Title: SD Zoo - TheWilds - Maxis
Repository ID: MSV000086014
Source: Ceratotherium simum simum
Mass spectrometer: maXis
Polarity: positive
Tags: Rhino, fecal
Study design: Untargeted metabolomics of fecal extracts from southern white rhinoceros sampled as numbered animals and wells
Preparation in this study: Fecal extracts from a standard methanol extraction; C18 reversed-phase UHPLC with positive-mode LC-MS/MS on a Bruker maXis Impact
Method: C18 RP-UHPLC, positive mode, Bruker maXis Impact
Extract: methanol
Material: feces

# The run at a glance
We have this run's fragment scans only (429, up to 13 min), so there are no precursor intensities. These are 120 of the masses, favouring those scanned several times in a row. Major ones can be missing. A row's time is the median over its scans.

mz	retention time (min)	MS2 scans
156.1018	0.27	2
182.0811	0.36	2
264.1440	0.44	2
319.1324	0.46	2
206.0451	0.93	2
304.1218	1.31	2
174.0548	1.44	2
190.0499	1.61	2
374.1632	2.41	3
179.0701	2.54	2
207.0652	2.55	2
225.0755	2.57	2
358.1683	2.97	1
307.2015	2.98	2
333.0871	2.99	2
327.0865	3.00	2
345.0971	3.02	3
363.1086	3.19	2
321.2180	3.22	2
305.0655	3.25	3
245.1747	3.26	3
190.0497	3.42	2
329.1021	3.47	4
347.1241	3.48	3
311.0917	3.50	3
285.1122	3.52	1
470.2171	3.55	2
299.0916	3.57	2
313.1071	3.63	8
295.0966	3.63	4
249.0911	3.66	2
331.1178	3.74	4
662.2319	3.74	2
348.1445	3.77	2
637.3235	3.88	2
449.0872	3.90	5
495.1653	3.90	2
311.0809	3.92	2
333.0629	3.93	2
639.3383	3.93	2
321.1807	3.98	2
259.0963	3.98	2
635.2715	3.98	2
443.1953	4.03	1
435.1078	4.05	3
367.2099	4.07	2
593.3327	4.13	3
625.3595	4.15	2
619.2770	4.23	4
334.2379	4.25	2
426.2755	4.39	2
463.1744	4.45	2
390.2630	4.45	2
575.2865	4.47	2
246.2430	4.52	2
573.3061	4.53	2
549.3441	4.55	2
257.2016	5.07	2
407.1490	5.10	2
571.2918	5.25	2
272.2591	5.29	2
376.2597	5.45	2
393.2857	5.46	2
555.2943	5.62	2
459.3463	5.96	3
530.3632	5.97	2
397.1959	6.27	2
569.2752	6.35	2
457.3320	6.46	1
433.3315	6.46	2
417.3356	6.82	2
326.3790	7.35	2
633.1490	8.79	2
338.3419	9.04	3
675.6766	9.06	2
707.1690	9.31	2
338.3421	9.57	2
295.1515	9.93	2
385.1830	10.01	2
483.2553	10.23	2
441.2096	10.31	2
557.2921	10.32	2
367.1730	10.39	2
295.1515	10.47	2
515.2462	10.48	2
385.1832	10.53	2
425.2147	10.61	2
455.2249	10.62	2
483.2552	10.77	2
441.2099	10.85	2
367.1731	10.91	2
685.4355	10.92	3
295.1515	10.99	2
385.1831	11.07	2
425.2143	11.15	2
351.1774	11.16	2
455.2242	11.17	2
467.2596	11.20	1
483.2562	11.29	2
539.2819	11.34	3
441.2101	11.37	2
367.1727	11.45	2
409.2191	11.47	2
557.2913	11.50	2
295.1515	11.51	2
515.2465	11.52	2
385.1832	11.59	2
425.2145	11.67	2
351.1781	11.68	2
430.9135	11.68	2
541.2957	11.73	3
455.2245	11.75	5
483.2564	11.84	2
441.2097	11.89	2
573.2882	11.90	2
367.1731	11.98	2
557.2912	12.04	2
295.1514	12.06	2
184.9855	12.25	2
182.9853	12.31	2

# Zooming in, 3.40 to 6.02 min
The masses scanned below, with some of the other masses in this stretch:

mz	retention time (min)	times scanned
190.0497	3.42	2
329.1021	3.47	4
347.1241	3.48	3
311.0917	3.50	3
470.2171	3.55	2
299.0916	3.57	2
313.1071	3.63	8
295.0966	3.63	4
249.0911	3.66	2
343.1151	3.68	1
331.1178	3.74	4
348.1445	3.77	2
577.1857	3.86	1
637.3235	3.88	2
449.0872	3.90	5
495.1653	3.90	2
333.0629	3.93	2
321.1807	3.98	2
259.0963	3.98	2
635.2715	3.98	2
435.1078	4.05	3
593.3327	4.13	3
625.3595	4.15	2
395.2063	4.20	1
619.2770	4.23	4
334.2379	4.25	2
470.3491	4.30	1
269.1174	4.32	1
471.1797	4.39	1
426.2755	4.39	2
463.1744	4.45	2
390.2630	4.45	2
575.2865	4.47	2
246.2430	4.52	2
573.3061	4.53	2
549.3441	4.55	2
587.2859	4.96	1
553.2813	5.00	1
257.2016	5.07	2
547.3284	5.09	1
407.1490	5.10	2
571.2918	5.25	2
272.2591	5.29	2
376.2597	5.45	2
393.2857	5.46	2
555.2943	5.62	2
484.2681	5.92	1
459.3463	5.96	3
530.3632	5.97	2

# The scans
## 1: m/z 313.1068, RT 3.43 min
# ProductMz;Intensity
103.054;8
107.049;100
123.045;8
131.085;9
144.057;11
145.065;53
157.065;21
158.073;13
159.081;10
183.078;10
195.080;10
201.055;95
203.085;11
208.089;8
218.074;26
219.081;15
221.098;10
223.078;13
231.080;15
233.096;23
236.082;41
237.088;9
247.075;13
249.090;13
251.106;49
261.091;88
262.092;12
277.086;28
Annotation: C18H17O5+; most likely C18H16O5 as [M+H]+. No structure assigned. Estimated probability 0.75.
Fragment ions: 103.054 = C8H7+; 107.049 = C7H7O+; 131.085 = C10H11+ (loss of C8H6O5); 144.057 = C10H8O+•; 145.065 = C10H9O+ (loss of C8H8O4); 157.065 = C11H9O+ (loss of C7H8O4); 158.073 = C11H10O+•; 159.081 = C11H11O+ (loss of C7H6O4); 195.080 = C14H11O+ (loss of C4H6O4); 201.055 = C12H9O3+ (loss of C6H8O2); 203.085 = C16H11+ (loss of C2H6O5); 219.081 = C16H11O+ (loss of C2H6O4); 231.080 = C17H11O+; 233.096 = C17H13O+ (loss of CH4O4); 247.075 = C17H11O2+; 277.086 = C18H13O3+ (loss of 2 H2O)

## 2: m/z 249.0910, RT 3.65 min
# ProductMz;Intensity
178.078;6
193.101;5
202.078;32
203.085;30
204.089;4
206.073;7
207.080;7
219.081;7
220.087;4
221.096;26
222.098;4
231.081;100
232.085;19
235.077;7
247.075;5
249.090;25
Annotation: Composition C17H13O2+; not identified further. Estimated probability 1.00.
Fragment ions: 193.101 = C15H13+ (loss of C2O2); 202.078 = C16H10+•; 203.085 = C16H11+ (loss of CH2O2); 207.080 = C15H11O+ (loss of C2H2O); 219.081 = C16H11O+ (loss of CH2O); 221.096 = C16H13O+ (loss of CO); 231.081 = C17H11O+ (loss of H2O); 249.090 = C17H13O2+ (precursor)

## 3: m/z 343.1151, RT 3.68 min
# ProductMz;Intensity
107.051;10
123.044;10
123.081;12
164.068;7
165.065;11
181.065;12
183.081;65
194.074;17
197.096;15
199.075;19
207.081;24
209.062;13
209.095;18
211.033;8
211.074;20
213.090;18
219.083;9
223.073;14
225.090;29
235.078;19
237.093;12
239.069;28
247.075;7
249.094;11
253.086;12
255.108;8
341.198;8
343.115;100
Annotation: Tentative composition C17H20NaO6+. Estimated probability 0.61.
Fragment ions: 123.081 = C8H11O+; 181.065 = C13H9O+; 183.081 = C13H11O+ (loss of C4H9NaO5); 197.096 = C14H13O+ (loss of C3H7NaO5); 199.075 = C13H11O2+ (loss of C4H9NaO4); 207.081 = C15H11O+; 211.074 = C12H12NaO2+ (loss of C5H8O4); 213.090 = C14H13O2+ (loss of C3H7NaO4); 223.073 = C13H12NaO2+ (loss of C4H8O4); 247.075 = C17H11O2+; 253.086 = C16H13O3+; 343.115 = C17H20NaO6+ (precursor)

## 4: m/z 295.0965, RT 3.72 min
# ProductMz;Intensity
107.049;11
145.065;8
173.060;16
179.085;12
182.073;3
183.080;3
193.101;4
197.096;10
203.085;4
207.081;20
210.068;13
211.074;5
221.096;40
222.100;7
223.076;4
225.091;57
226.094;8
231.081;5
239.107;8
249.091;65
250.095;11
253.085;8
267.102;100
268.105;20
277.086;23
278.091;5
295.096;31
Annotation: Composition C18H15O4+; not identified further. Estimated probability 1.00.
Fragment ions: 107.049 = C7H7O+ (loss of C11H8O3); 145.065 = C10H9O+ (loss of C8H6O3); 173.060 = C11H9O2+ (loss of C7H6O2); 179.085 = C14H11+ (loss of C4H4O4); 197.096 = C14H13O+ (loss of C4H2O3); 203.085 = C16H11+ (loss of C2H4O4); 207.081 = C15H11O+ (loss of C3H4O3); 210.068 = C14H10O2+•; 221.096 = C16H13O+ (loss of C2H2O3); 225.091 = C15H13O2+ (loss of C3H2O2); 231.081 = C17H11O+ (loss of CH2O2 + H2O); 239.107 = C16H15O2+ (loss of C2O2); 249.091 = C17H13O2+ (loss of CH2O2); 267.102 = C17H15O3+ (loss of CO); 277.086 = C18H13O3+ (loss of H2O); 295.096 = C18H15O4+ (precursor)

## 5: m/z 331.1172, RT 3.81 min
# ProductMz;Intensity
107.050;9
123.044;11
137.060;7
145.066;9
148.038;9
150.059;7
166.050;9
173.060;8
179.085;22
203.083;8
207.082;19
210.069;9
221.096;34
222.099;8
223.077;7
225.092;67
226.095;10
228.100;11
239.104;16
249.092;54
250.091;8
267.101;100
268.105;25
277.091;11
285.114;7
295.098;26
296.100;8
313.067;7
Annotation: C18H19O6+; most likely C18H18O6 as [M+H]+. No structure assigned.

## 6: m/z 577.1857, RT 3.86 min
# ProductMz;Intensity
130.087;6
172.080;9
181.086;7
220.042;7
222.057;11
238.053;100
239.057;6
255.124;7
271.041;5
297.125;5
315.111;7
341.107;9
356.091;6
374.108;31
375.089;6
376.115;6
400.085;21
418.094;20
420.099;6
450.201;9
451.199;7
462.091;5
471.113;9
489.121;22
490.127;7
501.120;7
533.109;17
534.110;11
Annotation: Mass differences fit C8H13NO5 to 374.108. Low-mass fragments fit 130.087 C6H12NO2+. No formula scored well. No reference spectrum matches.

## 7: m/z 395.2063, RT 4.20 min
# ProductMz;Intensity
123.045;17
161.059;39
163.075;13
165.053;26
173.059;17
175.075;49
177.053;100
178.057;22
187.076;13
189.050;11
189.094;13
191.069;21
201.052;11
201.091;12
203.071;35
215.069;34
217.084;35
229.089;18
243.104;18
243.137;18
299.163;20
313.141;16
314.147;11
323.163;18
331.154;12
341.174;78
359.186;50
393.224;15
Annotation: C21H31O7+; most likely C21H30O7 as [M+H]+. No structure assigned.

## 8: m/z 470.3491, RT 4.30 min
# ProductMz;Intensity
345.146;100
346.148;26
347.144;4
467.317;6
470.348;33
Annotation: Tentative composition C26H48NO6+. A better scan would help confirm this. Much of the strong signal is not assigned to this ion.

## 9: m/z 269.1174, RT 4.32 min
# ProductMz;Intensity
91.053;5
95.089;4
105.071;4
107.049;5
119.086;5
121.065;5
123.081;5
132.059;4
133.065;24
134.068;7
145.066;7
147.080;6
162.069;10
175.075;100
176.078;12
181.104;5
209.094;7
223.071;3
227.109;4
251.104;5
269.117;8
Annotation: Composition C17H17O3+; not identified further. A better scan would help confirm this. Estimated probability 0.98.
Fragment ions: 107.049 = C7H7O+ (loss of C10H10O2); 119.086 = C9H11+ (loss of C8H6O3); 121.065 = C8H9O+ (loss of C9H8O2); 123.081 = C8H11O+ (loss of C9H6O2); 133.065 = C9H9O+ (loss of C8H8O2); 147.080 = C10H11O+ (loss of C7H6O2); 175.075 = C11H11O2+ (loss of C6H6O); 269.117 = C17H17O3+ (precursor)

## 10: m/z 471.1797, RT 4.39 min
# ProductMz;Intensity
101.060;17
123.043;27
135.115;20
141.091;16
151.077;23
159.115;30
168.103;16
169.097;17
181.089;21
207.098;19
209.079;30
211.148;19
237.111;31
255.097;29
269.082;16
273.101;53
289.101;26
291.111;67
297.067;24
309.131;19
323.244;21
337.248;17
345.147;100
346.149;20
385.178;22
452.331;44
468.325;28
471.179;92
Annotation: Tentative composition C27H28NaO6+. Another ion of the same compound would help confirm this.

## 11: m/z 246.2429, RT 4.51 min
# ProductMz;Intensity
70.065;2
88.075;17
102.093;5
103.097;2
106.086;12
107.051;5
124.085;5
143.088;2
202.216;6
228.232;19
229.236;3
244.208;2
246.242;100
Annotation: Composition C14H32NO2+; not identified further. Estimated probability 1.00.
Fragment ions: 202.216 = C12H28NO+ (loss of C2H4O); 228.232 = C14H30NO+ (loss of H2O); 246.242 = C14H32NO2+ (precursor)

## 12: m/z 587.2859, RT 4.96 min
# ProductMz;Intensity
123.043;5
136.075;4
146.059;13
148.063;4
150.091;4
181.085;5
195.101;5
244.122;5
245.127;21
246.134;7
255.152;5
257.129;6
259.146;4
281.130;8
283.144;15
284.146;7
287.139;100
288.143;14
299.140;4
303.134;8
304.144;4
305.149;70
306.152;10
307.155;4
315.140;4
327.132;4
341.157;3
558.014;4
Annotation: C33H39N4O6+; most likely C33H38N4O6 as [M+H]+. No structure assigned. Estimated probability 0.95.
Fragment ions: 146.059 = C7H6N4+•; 246.134 = C11H20NO5+; 257.129 = C15H17N2O2+; 283.144 = C17H19N2O2+; 287.139 = C16H19N2O3+; 299.140 = C17H19N2O3+; 303.134 = C16H19N2O4+; 305.149 = C16H21N2O4+
Structure candidates for C33H38N4O6 [M+H]+, most likely first: CC=C1C(=Cc2[nH]c(C=c3[nH]c(=CC4=NC(=O)C(CC)=C4C)c(C)c3CCC(=O)O)c(CCC(=O)O)c2C)N=C(O)C1C 0.11; not listed 0.89

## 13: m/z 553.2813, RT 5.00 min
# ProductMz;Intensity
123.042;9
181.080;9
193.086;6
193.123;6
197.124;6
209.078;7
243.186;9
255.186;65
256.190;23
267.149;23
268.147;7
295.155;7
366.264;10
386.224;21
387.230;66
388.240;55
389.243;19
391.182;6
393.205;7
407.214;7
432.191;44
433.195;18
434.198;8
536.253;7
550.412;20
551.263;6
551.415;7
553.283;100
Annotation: No formula scored well. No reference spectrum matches.

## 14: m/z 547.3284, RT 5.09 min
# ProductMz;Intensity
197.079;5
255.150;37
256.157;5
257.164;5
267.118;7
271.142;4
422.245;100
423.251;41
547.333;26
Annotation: C32H43N4O4+; most likely C32H42N4O4 as [M+H]+. No structure assigned. Estimated probability 0.80. Class: Tetrapyrroles and derivatives.
Fragment ions: 255.150 = C16H19N2O+; 257.164 = C16H21N2O+; 422.245 = C25H32N3O3+ (loss of C7H11NO); 547.333 = C32H43N4O4+ (precursor)

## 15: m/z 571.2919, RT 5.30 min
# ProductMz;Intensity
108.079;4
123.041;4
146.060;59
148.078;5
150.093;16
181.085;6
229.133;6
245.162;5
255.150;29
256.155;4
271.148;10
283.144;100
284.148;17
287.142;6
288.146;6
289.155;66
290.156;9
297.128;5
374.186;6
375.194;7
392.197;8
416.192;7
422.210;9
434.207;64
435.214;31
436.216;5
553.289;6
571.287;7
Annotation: Tentative composition C33H39N4O5+. Estimated probability 0.74.
Fragment ions: 146.060 = C9H8NO+; 229.133 = C14H17N2O+; 255.150 = C16H19N2O+; 271.148 = C21H19+; 283.144 = C17H19N2O2+; 287.142 = C21H19O+; 289.155 = C16H21N2O3+; 297.128 = C22H17O+; 374.186 = C23H24N3O2+ (loss of C10H15NO3); 392.197 = C23H26N3O3+ (loss of C10H13NO2); 434.207 = C25H28N3O4+ (loss of C8H11NO); 571.287 = C33H39N4O5+ (precursor)

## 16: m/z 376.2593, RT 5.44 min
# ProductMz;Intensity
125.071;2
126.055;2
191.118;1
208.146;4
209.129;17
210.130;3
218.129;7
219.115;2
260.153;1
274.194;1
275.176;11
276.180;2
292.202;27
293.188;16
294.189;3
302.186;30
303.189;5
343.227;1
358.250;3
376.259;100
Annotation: Composition C21H34N3O3+; not identified further. Estimated probability 0.94.
Fragment ions: 125.071 = C6H9N2O+; 126.055 = C6H8NO2+; 208.146 = C13H20O2+•; 209.129 = C11H17N2O2+ (loss of C10H17NO); 218.129 = C12H16N3O+ (loss of C9H18O2); 275.176 = C16H23N2O2+ (loss of C5H11NO); 292.202 = C16H26N3O2+ (loss of C5H8O); 293.188 = C19H23N3+•; 302.186 = C17H24N3O2+ (loss of C4H10O); 358.250 = C21H32N3O2+ (loss of H2O); 376.259 = C21H34N3O3+ (precursor)

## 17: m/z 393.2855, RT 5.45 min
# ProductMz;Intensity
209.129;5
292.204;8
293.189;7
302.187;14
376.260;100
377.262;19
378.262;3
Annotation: Tentatively CC(C)(C)C(=O)Nc1cc(NC(=O)C(C)(C)C)cc(NC(=O)C(C)(C)C)c1 (C21H33N3O3, [M+NH4]+). Estimated probability 0.67.
Fragment ions: 209.129 = C11H17N2O2+ (loss of C10H20N2O); 302.187 = C19H26O3+•; 376.260 = C21H34N3O3+ (loss of NH3)
Structure candidates for C21H33N3O3 [M+NH4]+, most likely first: CC(C)(C)C(=O)Nc1cc(NC(=O)C(C)(C)C)cc(NC(=O)C(C)(C)C)c1 0.67; N-[3,5-bis(2-methylbutanoylamino)phenyl]-2-methylbutanamide, CCC(C)C(=O)Nc1cc(NC(=O)C(C)CC)cc(NC(=O)C(C)CC)c1 0.05; not listed 0.28

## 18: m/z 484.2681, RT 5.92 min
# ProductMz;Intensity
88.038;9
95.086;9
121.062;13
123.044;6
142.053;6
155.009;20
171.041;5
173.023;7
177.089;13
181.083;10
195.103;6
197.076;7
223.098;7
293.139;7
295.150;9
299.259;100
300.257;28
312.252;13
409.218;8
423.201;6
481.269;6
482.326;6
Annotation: Tentative composition C21H43NO9P+. Estimated probability 0.88. Class: Glycerophospholipids. A better scan would help confirm this.
Fragment ions: 95.086 = C7H11+; 171.041 = C4H12O5P+; 299.259 = C18H35O3+ (loss of C3H8NO6P)

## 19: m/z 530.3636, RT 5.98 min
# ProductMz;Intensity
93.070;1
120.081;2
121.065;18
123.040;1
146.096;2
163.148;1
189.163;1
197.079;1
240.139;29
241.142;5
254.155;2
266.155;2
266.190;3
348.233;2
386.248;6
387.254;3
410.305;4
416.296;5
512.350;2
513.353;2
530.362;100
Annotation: Low-mass fragments fit 146.096 C10H12N+, 121.065 C8H9O+, 120.081 C8H10N+. No formula scored well. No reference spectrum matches.

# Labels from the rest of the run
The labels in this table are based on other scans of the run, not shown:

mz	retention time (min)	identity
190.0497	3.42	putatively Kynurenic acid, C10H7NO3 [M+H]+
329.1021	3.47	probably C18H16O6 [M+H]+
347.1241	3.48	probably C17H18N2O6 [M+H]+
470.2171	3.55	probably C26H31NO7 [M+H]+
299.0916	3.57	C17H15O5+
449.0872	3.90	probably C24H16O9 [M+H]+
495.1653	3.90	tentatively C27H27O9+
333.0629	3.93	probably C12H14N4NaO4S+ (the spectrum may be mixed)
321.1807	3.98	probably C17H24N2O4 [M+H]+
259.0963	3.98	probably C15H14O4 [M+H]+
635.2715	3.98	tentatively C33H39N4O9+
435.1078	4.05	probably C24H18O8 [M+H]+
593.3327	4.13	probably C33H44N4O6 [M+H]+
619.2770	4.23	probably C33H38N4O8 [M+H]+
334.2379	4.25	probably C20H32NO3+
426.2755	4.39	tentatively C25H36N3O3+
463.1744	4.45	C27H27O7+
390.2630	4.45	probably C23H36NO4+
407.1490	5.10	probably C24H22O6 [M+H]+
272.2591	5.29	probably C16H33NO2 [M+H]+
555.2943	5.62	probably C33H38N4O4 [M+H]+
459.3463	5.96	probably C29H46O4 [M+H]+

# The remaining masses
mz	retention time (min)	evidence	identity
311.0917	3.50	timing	probably [M+H-H2O]+ of the molecule that gives 329.1021 (C18H16O6)
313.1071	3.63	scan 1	probably C18H16O5 [M+H]+
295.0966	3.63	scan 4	C18H15O4+
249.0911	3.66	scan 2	C17H13O2+
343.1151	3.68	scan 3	tentatively C17H20NaO6+
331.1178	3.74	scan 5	probably C18H18O6 [M+H]+
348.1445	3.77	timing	probably [M+NH4]+ of the molecule that gives 331.1178 (C18H18O6)
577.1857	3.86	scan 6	no label
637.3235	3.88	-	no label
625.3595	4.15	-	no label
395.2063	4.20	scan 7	probably C21H30O7 [M+H]+
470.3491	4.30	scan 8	tentatively C26H48NO6+ (the spectrum may be mixed)
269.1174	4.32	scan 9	probably C17H17O3+
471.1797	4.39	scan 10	tentatively C27H28NaO6+
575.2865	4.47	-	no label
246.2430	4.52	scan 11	C14H32NO2+
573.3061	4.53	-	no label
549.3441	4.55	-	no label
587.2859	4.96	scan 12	probably C33H38N4O6 [M+H]+
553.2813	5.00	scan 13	no label
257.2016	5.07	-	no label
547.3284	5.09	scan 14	probably C32H42N4O4 [M+H]+
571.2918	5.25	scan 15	tentatively C33H39N4O5+
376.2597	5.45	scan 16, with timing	probably [M+H]+ of the molecule that gives 393.2857 (C21H33N3O3), usually a lab contaminant
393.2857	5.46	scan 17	tentatively CC(C)(C)C(=O)Nc1cc(NC(=O)C(C)(C)C)cc(NC(=O)C(C)(C)C)c1, C21H33N3O3 [M+NH4]+, usually a lab contaminant
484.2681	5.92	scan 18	tentatively C21H43NO9P+
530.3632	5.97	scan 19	no label

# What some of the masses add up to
- At 3.47 min, 2 masses probably come from one molecule, C18H16O6: 329.1021 [M+H]+ and 311.0917 [M+H-H2O]+.
- At 3.74 min, 2 masses probably come from one molecule, C18H18O6: 331.1178 [M+H]+ and 348.1445 [M+NH4]+.
- At 5.46 min, 2 masses probably come from one molecule, tentatively CC(C)(C)C(=O)Nc1cc(NC(=O)C(C)(C)C)cc(NC(=O)C(C)(C)C)c1 (C21H33N3O3), usually a lab contaminant: 393.2857 [M+NH4]+ and 376.2597 [M+H]+.